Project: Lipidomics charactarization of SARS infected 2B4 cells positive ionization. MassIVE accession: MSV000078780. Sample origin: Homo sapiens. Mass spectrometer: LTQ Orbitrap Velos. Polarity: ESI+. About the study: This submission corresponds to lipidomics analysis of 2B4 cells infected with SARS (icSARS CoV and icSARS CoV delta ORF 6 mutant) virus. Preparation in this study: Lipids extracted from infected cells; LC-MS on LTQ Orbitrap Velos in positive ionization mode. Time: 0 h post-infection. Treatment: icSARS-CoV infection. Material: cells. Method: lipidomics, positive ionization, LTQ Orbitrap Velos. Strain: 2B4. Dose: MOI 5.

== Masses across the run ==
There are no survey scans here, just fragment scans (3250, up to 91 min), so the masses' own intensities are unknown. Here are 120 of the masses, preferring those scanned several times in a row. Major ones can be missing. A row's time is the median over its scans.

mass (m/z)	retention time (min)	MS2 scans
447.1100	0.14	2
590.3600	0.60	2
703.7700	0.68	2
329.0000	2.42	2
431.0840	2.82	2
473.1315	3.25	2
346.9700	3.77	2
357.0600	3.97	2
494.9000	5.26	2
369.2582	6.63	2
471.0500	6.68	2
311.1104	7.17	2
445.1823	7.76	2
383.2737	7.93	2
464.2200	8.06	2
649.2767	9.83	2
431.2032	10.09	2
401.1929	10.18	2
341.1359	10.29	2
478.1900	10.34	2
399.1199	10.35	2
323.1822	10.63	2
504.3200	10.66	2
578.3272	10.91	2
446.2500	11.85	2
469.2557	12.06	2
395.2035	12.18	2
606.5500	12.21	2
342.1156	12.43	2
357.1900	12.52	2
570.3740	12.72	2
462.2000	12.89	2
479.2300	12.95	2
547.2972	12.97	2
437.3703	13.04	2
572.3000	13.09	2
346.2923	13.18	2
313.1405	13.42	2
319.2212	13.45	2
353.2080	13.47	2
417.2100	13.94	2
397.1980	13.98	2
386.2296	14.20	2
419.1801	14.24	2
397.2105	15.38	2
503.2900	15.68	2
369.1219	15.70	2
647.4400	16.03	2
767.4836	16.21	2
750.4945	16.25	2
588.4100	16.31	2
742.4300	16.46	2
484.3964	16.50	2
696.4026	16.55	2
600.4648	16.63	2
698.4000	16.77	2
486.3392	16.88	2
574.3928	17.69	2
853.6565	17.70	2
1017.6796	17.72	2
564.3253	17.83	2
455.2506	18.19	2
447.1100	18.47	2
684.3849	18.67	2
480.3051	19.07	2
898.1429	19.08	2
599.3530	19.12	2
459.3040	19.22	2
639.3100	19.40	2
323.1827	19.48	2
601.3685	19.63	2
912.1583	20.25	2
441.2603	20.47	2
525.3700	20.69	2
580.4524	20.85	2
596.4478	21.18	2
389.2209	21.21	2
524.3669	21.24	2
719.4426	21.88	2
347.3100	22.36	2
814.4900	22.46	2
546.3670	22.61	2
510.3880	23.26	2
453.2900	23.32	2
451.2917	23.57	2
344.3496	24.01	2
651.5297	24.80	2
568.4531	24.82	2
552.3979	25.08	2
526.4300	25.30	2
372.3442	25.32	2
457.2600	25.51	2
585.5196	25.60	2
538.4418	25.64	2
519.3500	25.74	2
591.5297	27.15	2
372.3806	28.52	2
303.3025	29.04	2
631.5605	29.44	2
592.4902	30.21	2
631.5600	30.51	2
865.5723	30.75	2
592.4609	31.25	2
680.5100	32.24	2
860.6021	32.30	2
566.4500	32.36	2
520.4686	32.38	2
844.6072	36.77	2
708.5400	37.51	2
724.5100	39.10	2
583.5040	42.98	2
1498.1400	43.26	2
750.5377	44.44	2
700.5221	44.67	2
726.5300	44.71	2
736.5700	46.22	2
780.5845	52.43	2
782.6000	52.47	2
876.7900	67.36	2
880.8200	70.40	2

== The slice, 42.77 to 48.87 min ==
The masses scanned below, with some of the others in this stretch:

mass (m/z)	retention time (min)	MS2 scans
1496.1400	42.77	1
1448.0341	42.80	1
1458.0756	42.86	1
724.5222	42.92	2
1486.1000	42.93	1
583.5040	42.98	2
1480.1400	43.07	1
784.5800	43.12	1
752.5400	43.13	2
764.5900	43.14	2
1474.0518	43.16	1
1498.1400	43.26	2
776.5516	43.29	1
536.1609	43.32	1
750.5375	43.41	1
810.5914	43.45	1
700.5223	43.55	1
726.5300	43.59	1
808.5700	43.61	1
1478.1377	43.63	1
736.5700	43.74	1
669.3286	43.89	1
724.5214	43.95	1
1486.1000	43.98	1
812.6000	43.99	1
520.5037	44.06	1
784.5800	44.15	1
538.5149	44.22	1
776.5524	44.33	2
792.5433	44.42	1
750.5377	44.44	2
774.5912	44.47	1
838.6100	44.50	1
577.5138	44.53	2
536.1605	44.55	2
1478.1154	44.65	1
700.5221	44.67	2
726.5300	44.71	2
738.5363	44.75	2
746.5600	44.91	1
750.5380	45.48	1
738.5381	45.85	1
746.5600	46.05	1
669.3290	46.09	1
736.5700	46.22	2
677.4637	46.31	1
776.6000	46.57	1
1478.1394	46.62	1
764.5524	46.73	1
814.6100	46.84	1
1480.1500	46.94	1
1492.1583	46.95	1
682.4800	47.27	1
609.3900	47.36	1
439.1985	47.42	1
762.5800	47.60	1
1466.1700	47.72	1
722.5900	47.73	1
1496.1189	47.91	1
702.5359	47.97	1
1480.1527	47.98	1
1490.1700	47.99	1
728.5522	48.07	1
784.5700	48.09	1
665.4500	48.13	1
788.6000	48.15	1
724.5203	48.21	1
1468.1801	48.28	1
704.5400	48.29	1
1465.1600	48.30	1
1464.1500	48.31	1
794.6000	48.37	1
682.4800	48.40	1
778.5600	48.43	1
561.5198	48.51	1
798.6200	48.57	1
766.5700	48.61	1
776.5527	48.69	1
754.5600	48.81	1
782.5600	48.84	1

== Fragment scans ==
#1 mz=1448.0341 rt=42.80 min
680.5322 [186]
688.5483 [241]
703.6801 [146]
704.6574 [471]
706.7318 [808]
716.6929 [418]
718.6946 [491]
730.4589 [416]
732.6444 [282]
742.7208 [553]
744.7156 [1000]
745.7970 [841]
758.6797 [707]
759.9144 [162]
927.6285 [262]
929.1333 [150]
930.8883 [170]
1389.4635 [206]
Ion formula C82H149N2O14P2+; adduct and structure open. Another ion of the same compound would help confirm this. Much of the strong signal is not assigned to this ion.

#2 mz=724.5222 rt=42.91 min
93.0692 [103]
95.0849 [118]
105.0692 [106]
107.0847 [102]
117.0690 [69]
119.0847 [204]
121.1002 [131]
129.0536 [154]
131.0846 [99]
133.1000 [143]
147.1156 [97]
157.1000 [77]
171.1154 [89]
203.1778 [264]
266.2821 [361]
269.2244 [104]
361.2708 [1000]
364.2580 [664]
Ion formula C41H75NO7P+; adduct and structure open.
Peak formulas, by exact mass: m/z 364.2580 C18H39NO4P+; m/z 361.2708 C23H37O3+; m/z 269.2244 C20H29+; m/z 266.2821 C18H36N+; m/z 203.1778 C15H23+; m/z 171.1154 C13H15+; m/z 157.1000 C12H13+; m/z 147.1156 C11H15+; m/z 133.1000 C10H13+; m/z 131.0846 C10H11+; m/z 129.0536 C6H9O3+; m/z 121.1002 C9H13+; m/z 119.0847 C9H11+; m/z 117.0690 C9H9+; m/z 107.0847 C8H11+; m/z 105.0692 C8H9+; m/z 95.0849 C7H11+; m/z 93.0692 C7H9+

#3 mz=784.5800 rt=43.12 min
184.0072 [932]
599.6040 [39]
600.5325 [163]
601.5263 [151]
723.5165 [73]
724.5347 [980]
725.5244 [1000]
Best ion formula, uncertain: C44H83NO8P+. This scan alone may not settle the call.

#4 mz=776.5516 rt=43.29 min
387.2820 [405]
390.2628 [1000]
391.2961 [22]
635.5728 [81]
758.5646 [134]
Ion formula C45H79NO7P+; adduct and structure open. This scan alone may not settle the call.
Peak formulas, by exact mass: m/z 635.5728 C44H75O2+; m/z 390.2628 C23H36NO4+

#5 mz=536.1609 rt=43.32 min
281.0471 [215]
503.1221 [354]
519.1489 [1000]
Reads as siloxane background ion. This scan alone may not settle the call.

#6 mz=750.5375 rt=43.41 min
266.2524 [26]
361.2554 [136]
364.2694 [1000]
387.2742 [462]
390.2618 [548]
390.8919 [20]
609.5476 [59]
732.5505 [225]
Best ion formula, uncertain: C43H77NO7P+. Class: Glycerophospholipids.
Peak formulas, by exact mass: m/z 390.2618 C23H36NO4+; m/z 387.2742 C24H37NO3+•

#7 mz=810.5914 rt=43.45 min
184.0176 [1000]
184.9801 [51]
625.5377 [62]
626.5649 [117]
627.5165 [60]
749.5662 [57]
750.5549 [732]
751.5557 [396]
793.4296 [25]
Best ion formula, uncertain: C46H85NO8P+. This scan alone may not settle the call.
Peak formulas, by exact mass: m/z 751.5557 C44H80O7P+ (C2H5NO lost); m/z 750.5549 C44H79O7P+•

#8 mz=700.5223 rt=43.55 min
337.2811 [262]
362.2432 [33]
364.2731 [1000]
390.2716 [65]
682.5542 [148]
Ion formula C39H75NO7P+; adduct and structure open. This scan alone may not settle the call.

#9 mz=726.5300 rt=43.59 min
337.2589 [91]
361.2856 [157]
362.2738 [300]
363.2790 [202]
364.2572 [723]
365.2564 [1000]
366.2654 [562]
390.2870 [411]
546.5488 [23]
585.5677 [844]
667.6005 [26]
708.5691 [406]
Best ion formula, uncertain: C41H75NO7P+. The selected precursor is its M+2 isotope peak.

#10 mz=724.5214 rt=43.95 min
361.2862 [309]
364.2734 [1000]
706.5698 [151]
Best ion formula, uncertain: C41H75NO7P+. This scan alone may not settle the call.

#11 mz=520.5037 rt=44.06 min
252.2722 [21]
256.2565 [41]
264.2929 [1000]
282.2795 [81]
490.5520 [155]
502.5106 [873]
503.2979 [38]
Best ion formula, uncertain: C34H66NO2+. This scan alone may not settle the call. Much of the strong signal is not assigned to this ion.

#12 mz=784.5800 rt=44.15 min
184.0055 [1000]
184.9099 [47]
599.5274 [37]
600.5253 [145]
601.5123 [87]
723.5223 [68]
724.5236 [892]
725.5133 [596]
Likely formula C44H82NO8P ([M+H]+, ion C44H83NO8P+).
Peak formulas, by exact mass: m/z 724.5236 C41H75NO7P+ (C3H8O lost); m/z 601.5123 C39H69O4+

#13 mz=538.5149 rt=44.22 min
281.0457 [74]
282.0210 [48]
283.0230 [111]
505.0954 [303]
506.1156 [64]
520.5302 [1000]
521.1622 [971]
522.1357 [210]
Best ion formula, uncertain: C34H68NO3+. This scan alone may not settle the call. Much of the strong signal is not assigned to this ion.

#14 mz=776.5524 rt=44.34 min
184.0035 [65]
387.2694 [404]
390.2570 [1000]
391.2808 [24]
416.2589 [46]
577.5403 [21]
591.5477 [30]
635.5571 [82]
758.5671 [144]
Ion formula C45H79NO7P+; adduct and structure open. This scan alone may not settle the call.

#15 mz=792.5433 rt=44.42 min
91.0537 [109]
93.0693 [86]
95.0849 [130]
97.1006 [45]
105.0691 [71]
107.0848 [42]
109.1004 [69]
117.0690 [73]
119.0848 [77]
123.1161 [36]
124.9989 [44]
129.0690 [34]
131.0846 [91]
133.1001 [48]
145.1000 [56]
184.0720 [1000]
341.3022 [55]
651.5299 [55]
Best ion formula, uncertain: C45H79NO8P+. Class: Glycerophospholipids.
Peak formulas, by exact mass: m/z 651.5299 C43H71O4+; m/z 341.3022 C21H41O3+; m/z 184.0720 C5H15NO4P+; m/z 145.1000 C11H13+; m/z 133.1001 C10H13+; m/z 131.0846 C10H11+; m/z 124.9989 C2H6O4P+; m/z 119.0848 C9H11+; m/z 117.0690 C9H9+; m/z 109.1004 C8H13+; m/z 107.0848 C8H11+; m/z 105.0691 C8H9+; m/z 97.1006 C7H13+; m/z 95.0849 C7H11+; m/z 93.0693 C7H9+; m/z 91.0537 C7H7+

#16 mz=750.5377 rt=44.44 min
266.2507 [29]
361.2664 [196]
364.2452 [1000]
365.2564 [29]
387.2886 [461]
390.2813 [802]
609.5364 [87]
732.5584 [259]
Best ion formula, uncertain: C43H77NO7P+.
Peak formulas, by exact mass: m/z 387.2886 C25H39O3+; m/z 364.2452 C21H34NO4+

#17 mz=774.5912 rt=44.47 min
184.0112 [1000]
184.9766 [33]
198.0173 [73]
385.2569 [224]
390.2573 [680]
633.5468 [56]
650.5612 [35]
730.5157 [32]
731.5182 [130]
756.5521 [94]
Best ion formula, uncertain: C43H85NO8P+. This scan alone may not settle the call.

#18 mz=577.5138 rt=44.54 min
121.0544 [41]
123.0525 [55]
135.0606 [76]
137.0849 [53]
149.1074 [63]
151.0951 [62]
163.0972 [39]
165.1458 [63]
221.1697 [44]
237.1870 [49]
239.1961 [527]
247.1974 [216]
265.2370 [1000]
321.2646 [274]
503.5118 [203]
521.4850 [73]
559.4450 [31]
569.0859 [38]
Ion formula C37H69O4+; adduct and structure open. This scan alone may not settle the call.

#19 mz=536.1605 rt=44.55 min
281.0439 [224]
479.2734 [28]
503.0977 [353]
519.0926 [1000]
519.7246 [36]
Reads as siloxane background ion. This scan alone may not settle the call.

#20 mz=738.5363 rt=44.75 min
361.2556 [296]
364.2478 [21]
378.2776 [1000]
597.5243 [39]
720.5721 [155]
Ion formula C42H77NO7P+; adduct and structure open.
Peak formulas, by exact mass: m/z 378.2776 C26H36NO+

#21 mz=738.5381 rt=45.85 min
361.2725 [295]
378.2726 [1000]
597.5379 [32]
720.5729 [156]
Ion formula C42H77NO7P+; adduct and structure open.
Peak formulas, by exact mass: m/z 378.2726 C19H41NO4P+; m/z 361.2725 C23H37O3+

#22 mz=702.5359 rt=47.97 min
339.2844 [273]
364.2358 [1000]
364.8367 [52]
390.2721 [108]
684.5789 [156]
Best ion formula, uncertain: C39H77NO7P+. This scan alone may not settle the call.
Peak formulas, by exact mass: m/z 390.2721 C20H41NO4P+

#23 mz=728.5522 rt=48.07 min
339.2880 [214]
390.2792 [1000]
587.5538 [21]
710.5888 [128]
Ion formula C41H79NO7P+; adduct and structure open. This scan alone may not settle the call.

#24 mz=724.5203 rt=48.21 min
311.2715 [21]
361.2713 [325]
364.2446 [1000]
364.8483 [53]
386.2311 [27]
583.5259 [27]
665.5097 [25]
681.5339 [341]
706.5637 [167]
Best ion formula, uncertain: C41H75NO7P+. This scan alone may not settle the call.
Peak formulas, by exact mass: m/z 364.2446 C21H34NO4+; m/z 361.2713 C23H37O3+

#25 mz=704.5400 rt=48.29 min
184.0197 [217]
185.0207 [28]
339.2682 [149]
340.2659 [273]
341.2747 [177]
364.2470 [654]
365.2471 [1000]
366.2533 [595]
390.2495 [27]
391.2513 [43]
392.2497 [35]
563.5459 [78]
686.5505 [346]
Best ion formula, uncertain: C42H74NO7+. This scan alone may not settle the call.
Peak formulas, by exact mass: m/z 366.2533 C25H34O2+•; m/z 365.2471 C25H33O2+; m/z 364.2470 C21H34NO4+

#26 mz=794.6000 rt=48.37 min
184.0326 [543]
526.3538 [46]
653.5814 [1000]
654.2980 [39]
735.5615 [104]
Best ion formula, uncertain: C46H85NO7P+.
Peak formulas, by exact mass: m/z 735.5615 C44H80O6P+ (C2H5NO lost); m/z 653.5814 C44H77O3+

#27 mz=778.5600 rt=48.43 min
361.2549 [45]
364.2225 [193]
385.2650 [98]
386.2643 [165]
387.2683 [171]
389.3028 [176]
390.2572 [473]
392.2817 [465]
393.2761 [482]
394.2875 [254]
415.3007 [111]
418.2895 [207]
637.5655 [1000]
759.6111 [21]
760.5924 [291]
Best ion formula, uncertain: C45H79NO7P+. The selected precursor is its M+2 isotope peak.

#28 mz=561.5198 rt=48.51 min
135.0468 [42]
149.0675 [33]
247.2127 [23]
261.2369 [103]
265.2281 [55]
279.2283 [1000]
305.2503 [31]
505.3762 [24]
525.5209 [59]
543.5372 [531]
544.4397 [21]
Best ion formula, uncertain: C37H69O3+. This scan alone may not settle the call. Much of the strong signal is not assigned to this ion.

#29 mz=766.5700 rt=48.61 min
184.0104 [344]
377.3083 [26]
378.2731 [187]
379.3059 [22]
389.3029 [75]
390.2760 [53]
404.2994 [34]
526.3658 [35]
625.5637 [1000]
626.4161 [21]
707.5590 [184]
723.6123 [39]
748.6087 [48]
Best ion formula, uncertain: C44H81NO7P+.
Peak formulas, by exact mass: m/z 707.5590 C42H78NO5P+•; m/z 625.5637 C39H78O3P+; m/z 389.3029 C25H41O3+; m/z 378.2731 C19H41NO4P+

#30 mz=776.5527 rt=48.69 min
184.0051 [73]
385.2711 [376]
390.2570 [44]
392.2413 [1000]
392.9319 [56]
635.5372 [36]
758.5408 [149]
Best ion formula, uncertain: C45H79NO7P+.

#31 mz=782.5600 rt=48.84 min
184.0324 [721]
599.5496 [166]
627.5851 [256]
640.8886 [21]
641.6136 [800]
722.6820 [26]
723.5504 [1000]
Best ion formula, uncertain: C44H81NO8P+. This scan alone may not settle the call.

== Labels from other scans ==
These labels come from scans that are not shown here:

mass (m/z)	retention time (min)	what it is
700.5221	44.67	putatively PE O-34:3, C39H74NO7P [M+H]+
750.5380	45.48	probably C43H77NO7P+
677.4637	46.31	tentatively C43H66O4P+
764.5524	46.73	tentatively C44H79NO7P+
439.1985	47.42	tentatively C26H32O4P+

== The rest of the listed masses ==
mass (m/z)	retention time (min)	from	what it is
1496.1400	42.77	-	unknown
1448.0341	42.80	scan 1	probably C82H149N2O14P2+ (the spectrum may be mixed)
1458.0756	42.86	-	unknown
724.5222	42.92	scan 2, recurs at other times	C41H75NO7P+ (perhaps background, or a peak's tail)
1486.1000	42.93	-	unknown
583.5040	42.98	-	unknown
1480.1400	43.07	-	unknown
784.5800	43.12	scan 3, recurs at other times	tentatively C44H83NO8P+ (perhaps background, or a peak's tail)
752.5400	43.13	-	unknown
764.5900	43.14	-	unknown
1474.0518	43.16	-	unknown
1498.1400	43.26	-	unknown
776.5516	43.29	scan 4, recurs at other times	probably C45H79NO7P+ (perhaps background, or a peak's tail)
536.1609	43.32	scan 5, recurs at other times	probably a siloxane background ion (perhaps background, or a peak's tail)
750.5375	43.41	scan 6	tentatively C43H77NO7P+
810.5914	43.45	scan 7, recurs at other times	tentatively C46H85NO8P+ (perhaps background, or a peak's tail)
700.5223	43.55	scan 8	probably C39H75NO7P+
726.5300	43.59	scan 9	perhaps an isotope peak of C41H75NO7P+
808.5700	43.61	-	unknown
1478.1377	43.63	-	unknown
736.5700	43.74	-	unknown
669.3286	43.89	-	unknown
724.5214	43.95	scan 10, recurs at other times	tentatively C41H75NO7P+ (perhaps background, or a peak's tail)
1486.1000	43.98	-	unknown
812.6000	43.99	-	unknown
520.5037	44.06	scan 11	tentatively C34H66NO2+ (the spectrum may be mixed)
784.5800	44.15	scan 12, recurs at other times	probably C44H82NO8P [M+H]+ (perhaps background, or a peak's tail)
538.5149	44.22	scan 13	tentatively C34H68NO3+ (the spectrum may be mixed)
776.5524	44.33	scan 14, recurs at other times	probably C45H79NO7P+ (perhaps background, or a peak's tail)
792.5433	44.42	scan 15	tentatively C45H79NO8P+
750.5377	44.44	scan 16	tentatively C43H77NO7P+
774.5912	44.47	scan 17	tentatively C43H85NO8P+
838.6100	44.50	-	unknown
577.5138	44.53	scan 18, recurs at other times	probably C37H69O4+ (perhaps background, or a peak's tail)
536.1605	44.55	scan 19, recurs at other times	probably a siloxane background ion (perhaps background, or a peak's tail)
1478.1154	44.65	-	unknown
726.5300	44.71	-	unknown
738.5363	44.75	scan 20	C42H77NO7P+
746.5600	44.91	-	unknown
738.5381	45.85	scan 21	C42H77NO7P+
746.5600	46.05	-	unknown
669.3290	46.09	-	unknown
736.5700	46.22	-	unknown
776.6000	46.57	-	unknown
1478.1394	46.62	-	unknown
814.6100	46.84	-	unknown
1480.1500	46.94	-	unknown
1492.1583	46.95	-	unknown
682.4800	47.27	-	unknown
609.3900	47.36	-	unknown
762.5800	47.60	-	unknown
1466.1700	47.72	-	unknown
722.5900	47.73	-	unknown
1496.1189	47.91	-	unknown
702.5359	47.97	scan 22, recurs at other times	tentatively C39H77NO7P+ (perhaps background, or a peak's tail)
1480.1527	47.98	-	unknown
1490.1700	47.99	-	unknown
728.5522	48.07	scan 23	probably C41H79NO7P+
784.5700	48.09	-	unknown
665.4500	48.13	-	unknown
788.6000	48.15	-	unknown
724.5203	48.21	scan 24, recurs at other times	tentatively C41H75NO7P+ (perhaps background, or a peak's tail)
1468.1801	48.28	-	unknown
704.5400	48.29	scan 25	tentatively C42H74NO7+
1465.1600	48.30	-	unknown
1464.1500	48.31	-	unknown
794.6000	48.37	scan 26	tentatively C46H85NO7P+
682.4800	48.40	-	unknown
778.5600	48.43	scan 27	perhaps an isotope peak of C45H79NO7P+
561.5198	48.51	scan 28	tentatively C37H69O3+ (the spectrum may be mixed)
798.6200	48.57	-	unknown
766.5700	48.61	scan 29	tentatively C44H81NO7P+
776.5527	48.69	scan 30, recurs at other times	tentatively C45H79NO7P+ (perhaps background, or a peak's tail)
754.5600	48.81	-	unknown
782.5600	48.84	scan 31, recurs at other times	tentatively C44H81NO8P+ (perhaps background, or a peak's tail)